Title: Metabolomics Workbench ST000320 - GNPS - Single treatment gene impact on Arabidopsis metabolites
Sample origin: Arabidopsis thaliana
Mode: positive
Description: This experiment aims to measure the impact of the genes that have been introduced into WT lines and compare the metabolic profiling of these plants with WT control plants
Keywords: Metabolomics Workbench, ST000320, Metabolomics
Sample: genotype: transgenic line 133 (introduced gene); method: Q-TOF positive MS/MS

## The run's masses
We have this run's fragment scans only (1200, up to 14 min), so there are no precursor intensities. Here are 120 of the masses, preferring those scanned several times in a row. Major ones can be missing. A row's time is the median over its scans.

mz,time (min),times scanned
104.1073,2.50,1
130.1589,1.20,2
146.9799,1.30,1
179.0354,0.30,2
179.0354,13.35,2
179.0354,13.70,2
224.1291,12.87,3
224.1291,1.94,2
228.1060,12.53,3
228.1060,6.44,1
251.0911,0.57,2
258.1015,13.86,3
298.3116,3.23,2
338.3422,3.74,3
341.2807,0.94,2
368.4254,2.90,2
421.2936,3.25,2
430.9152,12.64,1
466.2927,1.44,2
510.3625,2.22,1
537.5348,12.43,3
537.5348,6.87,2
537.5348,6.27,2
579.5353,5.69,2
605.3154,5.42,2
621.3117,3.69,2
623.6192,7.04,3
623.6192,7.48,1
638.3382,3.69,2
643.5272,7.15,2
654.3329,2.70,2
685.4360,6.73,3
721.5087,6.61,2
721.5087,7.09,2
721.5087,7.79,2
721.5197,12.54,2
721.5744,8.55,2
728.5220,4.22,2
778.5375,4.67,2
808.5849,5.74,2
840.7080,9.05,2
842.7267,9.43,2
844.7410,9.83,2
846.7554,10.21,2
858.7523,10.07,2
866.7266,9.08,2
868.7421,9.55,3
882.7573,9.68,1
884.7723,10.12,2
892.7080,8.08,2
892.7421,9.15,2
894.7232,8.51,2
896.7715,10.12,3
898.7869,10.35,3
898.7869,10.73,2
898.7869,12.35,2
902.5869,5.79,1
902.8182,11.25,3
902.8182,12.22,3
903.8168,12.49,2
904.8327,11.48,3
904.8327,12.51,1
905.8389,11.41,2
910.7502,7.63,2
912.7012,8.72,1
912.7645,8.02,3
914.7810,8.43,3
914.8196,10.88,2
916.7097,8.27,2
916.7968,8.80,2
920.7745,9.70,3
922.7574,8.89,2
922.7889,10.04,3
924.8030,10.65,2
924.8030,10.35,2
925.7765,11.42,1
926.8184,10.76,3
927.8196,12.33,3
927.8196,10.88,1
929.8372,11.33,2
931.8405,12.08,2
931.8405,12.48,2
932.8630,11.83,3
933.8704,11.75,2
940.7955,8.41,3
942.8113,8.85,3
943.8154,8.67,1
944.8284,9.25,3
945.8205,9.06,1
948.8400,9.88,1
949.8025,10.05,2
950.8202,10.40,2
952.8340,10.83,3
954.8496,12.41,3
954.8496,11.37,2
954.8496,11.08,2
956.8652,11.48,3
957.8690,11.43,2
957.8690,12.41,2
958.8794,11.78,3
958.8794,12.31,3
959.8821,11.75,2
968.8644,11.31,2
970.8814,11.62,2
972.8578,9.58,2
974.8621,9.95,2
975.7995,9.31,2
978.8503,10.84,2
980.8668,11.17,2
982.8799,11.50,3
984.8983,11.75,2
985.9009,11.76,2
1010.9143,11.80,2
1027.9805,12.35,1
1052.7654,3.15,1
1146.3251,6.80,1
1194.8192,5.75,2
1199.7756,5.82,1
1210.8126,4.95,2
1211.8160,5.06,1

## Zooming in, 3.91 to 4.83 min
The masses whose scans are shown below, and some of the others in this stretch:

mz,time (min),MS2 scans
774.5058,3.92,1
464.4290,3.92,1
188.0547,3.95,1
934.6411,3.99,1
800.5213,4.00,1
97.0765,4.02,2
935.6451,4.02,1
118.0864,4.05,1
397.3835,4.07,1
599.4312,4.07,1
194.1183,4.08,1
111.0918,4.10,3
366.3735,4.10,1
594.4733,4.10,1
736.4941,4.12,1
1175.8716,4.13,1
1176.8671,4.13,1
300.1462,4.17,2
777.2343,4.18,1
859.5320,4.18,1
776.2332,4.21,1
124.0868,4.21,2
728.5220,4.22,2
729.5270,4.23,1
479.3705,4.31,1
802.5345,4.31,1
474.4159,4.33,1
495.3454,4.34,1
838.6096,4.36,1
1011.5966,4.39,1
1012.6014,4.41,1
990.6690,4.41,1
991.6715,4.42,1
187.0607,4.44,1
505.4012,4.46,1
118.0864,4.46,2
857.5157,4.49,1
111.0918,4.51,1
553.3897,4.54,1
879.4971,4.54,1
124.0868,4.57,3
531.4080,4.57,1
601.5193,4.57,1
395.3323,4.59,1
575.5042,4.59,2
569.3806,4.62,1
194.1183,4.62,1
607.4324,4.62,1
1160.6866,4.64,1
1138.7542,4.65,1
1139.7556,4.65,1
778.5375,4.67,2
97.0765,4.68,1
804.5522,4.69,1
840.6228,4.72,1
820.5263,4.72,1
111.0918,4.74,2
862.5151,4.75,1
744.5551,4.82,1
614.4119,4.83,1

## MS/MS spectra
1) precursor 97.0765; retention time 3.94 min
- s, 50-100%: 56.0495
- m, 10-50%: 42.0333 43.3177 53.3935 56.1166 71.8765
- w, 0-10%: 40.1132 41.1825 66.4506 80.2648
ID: Composition C5H9N2+; not identified further. Estimated probability 0.93.
Peak formulas, by exact mass:
m/z 56.0495 C3H6N+ (C2H3N lost)
m/z 42.0333 C2H4N+ (C3H5N lost)

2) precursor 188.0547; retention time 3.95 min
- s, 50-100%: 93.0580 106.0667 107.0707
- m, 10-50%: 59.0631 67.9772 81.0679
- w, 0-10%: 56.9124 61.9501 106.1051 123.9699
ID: Small ions: 107.0707 C4H11O3+.

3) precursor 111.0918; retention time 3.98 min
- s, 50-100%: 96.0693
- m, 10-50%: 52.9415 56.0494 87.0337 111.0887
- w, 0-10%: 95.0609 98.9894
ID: Composition C6H11N2+; not identified further. This scan alone may not settle the call.

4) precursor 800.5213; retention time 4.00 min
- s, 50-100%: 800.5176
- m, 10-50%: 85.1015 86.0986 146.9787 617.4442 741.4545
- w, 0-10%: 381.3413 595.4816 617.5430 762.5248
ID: Tentative composition C44H76NNaO8P+.

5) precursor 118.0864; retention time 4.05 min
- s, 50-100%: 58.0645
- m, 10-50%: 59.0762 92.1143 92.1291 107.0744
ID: Composition C5H12NO2+; not identified further. Estimated probability 1.00.
Peak formulas, by exact mass:
m/z 58.0645 C3H8N+ (C2H4O2 lost)

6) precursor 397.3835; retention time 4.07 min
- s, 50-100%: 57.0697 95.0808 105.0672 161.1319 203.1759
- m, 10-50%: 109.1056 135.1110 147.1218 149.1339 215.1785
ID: Tentative composition C29H49+. Much of the strong signal is not assigned to this ion.

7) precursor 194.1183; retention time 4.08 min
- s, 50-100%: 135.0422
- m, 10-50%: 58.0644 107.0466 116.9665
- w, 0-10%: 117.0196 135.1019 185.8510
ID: Tentative composition C11H16NO2+. This spectrum alone may not be enough to confirm it. Much of the strong signal is not assigned to this ion.

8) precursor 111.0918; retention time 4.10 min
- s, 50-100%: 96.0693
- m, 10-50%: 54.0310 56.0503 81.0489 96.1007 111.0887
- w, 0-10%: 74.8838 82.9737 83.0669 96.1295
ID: Composition C6H11N2+; not identified further. This scan alone may not settle the call.

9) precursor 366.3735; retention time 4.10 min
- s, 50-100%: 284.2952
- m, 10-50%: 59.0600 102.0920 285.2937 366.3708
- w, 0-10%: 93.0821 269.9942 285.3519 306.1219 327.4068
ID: Formula candidates: C24H48NO+, score 0.09. Small ions: 59.0600 C2H7N2+.

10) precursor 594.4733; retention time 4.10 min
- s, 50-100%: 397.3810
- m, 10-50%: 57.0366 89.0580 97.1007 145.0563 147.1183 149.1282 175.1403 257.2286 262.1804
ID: Composition C35H64NO6+; not identified further.

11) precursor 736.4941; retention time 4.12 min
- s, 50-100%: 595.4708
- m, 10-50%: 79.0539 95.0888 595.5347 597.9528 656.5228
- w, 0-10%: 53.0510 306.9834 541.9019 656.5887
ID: [M+H]+ of PE 36:6, C41H70NO8P (rule-based lipid annotation).
Peak formulas, by exact mass:
m/z 656.5228 C41H70NO5+ (HPO3 lost)
m/z 595.4708 C39H63O4+ (C2H8NO4P lost)
m/z 79.0539 C6H7+

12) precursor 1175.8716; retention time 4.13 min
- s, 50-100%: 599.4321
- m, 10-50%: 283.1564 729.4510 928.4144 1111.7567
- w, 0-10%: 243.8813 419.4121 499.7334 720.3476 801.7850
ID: Composition C70H120NaO12+; not identified further. This ion alone may not settle the call. Much of the strong signal is not assigned to this ion.

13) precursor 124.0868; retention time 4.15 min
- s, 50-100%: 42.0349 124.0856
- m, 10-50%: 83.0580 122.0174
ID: Tentative composition C6H10N3+.

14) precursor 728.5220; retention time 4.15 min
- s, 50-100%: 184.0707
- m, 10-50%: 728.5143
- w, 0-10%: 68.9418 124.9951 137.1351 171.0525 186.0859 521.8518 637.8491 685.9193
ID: Tentative composition C40H75NO8P+.

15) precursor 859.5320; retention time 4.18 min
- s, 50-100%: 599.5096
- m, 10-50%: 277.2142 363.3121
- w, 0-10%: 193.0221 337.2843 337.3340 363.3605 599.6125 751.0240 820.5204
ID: Tentative composition C45H80O13P+.

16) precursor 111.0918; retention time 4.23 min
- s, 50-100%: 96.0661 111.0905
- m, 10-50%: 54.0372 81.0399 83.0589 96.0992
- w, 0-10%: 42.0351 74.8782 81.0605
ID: Composition C6H11N2+; not identified further. This scan alone may not settle the call. Much of the strong signal is not assigned to this ion.

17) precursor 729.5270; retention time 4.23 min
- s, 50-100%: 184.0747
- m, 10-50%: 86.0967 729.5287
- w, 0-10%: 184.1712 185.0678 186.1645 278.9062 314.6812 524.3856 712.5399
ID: A weak lead: PC 32:3, C40H74NO8P, [M+H]+. The selected precursor is its M+1 isotope peak. Estimated probability 0.58.

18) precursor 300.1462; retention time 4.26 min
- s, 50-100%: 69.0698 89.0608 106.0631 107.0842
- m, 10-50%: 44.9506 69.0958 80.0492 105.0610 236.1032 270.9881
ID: Small ions: 80.0492 C5H6N+, 69.0698 C5H9+.

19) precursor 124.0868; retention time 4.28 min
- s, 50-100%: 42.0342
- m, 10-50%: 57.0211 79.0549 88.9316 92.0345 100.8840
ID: Likely formula C6H9N3 ([M+H]+, ion C6H10N3+).

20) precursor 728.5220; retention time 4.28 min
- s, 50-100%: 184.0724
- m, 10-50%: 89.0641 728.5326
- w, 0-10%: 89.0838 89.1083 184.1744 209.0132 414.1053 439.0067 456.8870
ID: Lipid: PC 32:3 (C40H74NO8P, [M+H]+).
Peak formulas, by exact mass:
m/z 184.0724 C5H15NO4P+

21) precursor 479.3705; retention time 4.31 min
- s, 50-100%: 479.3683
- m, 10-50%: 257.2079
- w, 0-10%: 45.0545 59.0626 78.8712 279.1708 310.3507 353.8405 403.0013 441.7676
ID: Tentative composition C27H52NaO5+. This ion alone may not settle the call.

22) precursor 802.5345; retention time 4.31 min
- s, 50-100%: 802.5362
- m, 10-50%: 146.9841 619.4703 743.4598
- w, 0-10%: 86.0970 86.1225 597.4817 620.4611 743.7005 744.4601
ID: Likely formula C44H78NO8P ([M+Na]+, ion C44H78NNaO8P+). Estimated probability 0.92. Class: Glycerophospholipids.
Peak formulas, by exact mass:
m/z 802.5362 precursor
m/z 743.4598 C41H69NaO8P+ (C3H9N lost)
m/z 146.9841 C4H4O4P+
m/z 86.0970 C5H12N+

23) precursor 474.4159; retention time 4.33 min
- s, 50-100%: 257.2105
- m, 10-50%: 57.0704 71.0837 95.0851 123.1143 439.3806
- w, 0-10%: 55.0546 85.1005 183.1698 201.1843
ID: The fragments point to diacylglycerol: DG 12:0_12:0, C27H52O5, [M+NH4]+.
Peak formulas, by exact mass:
m/z 257.2105 C15H29O3+
m/z 201.1843 C12H25O2+
m/z 95.0851 C7H11+
m/z 85.1005 C6H13+
m/z 57.0704 C4H9+
m/z 55.0546 C4H7+

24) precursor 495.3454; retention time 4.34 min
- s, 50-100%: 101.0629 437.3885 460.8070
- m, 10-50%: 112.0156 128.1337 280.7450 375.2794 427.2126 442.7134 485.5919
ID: Elutes with scan 23, and the two masses fit one molecule, C27H52O5, as [M+NH4]+ there and [M+K]+ here. So this ion is probably C27H52KO5+.

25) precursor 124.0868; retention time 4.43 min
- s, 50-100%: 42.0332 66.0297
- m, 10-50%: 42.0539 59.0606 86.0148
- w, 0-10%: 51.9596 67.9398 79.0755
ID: Small ions: 42.0332 C2H4N+.

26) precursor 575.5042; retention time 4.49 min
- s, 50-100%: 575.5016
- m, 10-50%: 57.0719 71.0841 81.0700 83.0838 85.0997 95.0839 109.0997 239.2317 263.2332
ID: Tentative composition C37H67O4+. This spectrum alone may not be enough to confirm it.

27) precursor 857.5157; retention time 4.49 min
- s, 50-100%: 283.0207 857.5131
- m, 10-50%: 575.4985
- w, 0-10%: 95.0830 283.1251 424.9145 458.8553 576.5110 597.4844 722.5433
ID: Probably PI 34:2, C43H79O13P, as [M+Na]+. Estimated probability 0.89.
Peak formulas, by exact mass:
m/z 857.5131 precursor
m/z 575.4985 C35H68NaO4+

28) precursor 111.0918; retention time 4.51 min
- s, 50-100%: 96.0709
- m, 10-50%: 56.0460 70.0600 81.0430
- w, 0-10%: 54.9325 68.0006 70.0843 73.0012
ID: Composition C6H11N2+; not identified further. This scan alone may not settle the call. Much of the strong signal is not assigned to this ion.

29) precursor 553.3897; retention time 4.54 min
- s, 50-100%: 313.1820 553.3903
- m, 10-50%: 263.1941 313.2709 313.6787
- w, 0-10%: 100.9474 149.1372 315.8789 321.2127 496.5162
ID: Likely formula C30H58O5S ([M+Na]+, ion C30H58NaO5S+). This ion alone may not settle the call. Estimated probability 0.73.
Peak formulas, by exact mass:
m/z 553.3903 precursor
m/z 313.1820 C17H29O3S+

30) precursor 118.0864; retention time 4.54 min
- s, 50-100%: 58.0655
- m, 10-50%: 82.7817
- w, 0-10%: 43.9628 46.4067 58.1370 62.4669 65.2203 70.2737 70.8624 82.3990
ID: Composition C5H12NO2+; not identified further. This scan alone may not settle the call. Estimated probability 0.97.
Peak formulas, by exact mass:
m/z 58.0655 C3H8N+ (C2H4O2 lost)

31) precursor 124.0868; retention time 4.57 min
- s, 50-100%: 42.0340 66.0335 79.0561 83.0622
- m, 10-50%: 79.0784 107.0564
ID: Tentative composition C6H10N3+. This scan alone may not settle the call.

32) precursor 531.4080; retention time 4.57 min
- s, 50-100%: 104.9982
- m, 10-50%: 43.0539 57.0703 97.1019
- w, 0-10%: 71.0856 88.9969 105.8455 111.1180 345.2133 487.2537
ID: Comes out with scan 29, and together they fit one molecule, C30H58O5S, as [M+Na]+ there and [M+H]+ here. That would make the ion C30H59O5S+.

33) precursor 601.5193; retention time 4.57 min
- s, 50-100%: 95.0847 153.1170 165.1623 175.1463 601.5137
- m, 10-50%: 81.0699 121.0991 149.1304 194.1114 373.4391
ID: Small ions: 95.0847 C7H11+, 81.0699 C6H9+.

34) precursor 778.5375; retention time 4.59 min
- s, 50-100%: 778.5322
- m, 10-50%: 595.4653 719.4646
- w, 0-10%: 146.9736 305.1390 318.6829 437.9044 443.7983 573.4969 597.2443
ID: Probably PC 34:3, C42H78NO8P, as [M+Na]+.

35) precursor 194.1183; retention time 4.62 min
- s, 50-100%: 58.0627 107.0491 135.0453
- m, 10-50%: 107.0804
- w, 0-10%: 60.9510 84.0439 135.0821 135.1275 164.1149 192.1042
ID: Tentative composition C11H16NO2+. This spectrum alone may not be enough to confirm it.

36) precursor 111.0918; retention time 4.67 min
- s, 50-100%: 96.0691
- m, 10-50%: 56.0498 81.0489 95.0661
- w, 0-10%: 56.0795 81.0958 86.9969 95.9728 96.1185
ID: Composition C6H11N2+; not identified further. This scan alone may not settle the call.

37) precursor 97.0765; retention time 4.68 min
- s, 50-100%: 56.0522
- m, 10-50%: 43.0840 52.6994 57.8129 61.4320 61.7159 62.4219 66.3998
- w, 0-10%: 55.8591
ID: Composition C5H9N2+; not identified further. This scan alone may not settle the call. Much of the strong signal is not assigned to this ion.

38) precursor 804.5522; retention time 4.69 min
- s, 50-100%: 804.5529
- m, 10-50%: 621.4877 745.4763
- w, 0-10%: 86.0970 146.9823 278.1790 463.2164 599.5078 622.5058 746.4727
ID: Composition C44H80NNaO8P+; not identified further. Estimated probability 0.99. Class: Glycerophospholipids.
Peak formulas, by exact mass:
m/z 804.5529 precursor
m/z 746.4727 C40H70NNaO8P+ (C4H10 lost)
m/z 745.4763 C41H71NaO8P+ (C3H9N lost)
m/z 621.4877 C41H65O4+
m/z 146.9823 C2H5NaO4P+
m/z 86.0970 C5H12N+

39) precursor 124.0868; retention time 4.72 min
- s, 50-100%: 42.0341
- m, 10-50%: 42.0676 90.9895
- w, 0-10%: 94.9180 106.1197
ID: Likely formula C6H9N3 ([M+H]+, ion C6H10N3+). Estimated probability 0.73.
Chance of each structure for C6H9N3 [M+H]+:
benzene-1,3,5-triamine, Nc1cc(N)cc(N)c1 33%
benzene-1,2,4-triamine, Nc1ccc(N)c(N)c1 4%
3,3'-Iminobispropanenitrile, N#CCCNCCC#N 4%
something else 59%
Peak formulas, by exact mass:
m/z 42.0341 C2H4N+ (C4H6N2 lost)

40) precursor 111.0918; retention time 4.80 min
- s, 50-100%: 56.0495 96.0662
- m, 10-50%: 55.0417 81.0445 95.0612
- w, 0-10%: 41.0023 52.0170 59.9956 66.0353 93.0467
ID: Composition C6H11N2+; not identified further. Estimated probability 1.00.
Peak formulas, by exact mass:
m/z 81.0445 C4H5N2+ (C2H6 lost)
m/z 56.0495 C3H6N+ (C3H5N lost)

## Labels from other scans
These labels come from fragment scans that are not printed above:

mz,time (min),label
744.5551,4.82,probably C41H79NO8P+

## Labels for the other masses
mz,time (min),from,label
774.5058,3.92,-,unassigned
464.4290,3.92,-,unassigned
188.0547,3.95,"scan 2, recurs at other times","unassigned (perhaps background, or a peak's tail)"
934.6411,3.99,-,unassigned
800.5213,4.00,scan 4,tentatively C44H76NNaO8P+
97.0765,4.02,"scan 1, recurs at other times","C5H9N2+ (perhaps background, or a peak's tail)"
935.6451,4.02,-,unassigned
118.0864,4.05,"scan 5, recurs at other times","C5H12NO2+ (perhaps background, or a peak's tail)"
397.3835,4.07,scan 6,tentatively C29H49+ (the spectrum may be mixed)
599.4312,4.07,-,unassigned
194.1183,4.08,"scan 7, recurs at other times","tentatively C11H16NO2+ (the spectrum may be mixed) (perhaps background, or a peak's tail)"
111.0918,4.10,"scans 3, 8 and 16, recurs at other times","probably C6H11N2+ (perhaps background, or a peak's tail)"
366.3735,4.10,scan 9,unassigned
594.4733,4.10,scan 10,probably C35H64NO6+
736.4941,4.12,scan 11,"PE 36:6, C41H70NO8P [M+H]+"
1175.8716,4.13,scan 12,probably C70H120NaO12+ (the spectrum may be mixed)
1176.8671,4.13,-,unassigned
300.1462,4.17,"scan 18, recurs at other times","unassigned (perhaps background, or a peak's tail)"
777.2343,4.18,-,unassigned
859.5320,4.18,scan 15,tentatively C45H80O13P+
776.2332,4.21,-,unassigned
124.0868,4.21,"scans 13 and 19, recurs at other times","probably C6H9N3 [M+H]+ (perhaps background, or a peak's tail)"
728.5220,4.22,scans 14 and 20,"PC 32:3, C40H74NO8P [M+H]+"
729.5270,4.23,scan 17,perhaps an isotope peak of C40H75NO8P+
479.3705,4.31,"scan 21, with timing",probably [M+Na]+ of the molecule that gives 474.4159 (DG 12:0_12:0)
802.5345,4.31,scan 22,probably C44H78NO8P [M+Na]+
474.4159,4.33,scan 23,"DG 12:0_12:0, C27H52O5 [M+NH4]+"
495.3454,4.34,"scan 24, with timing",probably [M+K]+ of the molecule that gives 474.4159 (DG 12:0_12:0)
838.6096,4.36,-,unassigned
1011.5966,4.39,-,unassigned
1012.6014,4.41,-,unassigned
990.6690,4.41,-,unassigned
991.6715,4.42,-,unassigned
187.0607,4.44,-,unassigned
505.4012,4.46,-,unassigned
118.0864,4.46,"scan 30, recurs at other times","probably C5H12NO2+ (perhaps background, or a peak's tail)"
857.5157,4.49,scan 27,"likely PI 34:2, C43H79O13P [M+Na]+"
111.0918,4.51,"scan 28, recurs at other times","probably C6H11N2+ (the spectrum may be mixed) (perhaps background, or a peak's tail)"
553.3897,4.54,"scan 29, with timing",probably [M+Na]+ of the molecule that gives 531.4080 (C30H58O5S)
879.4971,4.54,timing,probably [M+2Na-H]+ of the molecule that gives 857.5157 (likely PI 34:2)
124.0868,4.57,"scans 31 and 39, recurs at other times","probably C6H9N3 [M+H]+ (perhaps background, or a peak's tail)"
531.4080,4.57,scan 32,probably C30H58O5S [M+H]+
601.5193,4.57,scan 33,unassigned
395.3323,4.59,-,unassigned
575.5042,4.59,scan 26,tentatively C37H67O4+
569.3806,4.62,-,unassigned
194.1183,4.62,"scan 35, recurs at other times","tentatively C11H16NO2+ (perhaps background, or a peak's tail)"
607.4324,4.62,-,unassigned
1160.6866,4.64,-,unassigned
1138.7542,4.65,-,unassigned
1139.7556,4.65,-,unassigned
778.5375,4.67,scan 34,"likely PC 34:3, C42H78NO8P [M+Na]+"
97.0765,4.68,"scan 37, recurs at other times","probably C5H9N2+ (the spectrum may be mixed) (perhaps background, or a peak's tail)"
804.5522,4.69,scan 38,C44H80NNaO8P+
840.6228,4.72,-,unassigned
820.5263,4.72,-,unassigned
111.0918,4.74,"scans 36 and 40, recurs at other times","probably C6H11N2+ (perhaps background, or a peak's tail)"
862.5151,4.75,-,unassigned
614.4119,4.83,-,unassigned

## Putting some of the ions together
- At 4.33 min, 3 masses probably come from one molecule, DG 12:0_12:0 (C27H52O5): 474.4159 [M+NH4]+, 479.3705 [M+Na]+ and 495.3454 [M+K]+.
- At 4.49 min, 2 masses probably come from one molecule, likely PI 34:2 (C43H79O13P): 857.5157 [M+Na]+ and 879.4971 [M+2Na-H]+.
- At 4.57 min, 2 masses probably come from one molecule, C30H58O5S: 531.4080 [M+H]+ and 553.3897 [M+Na]+.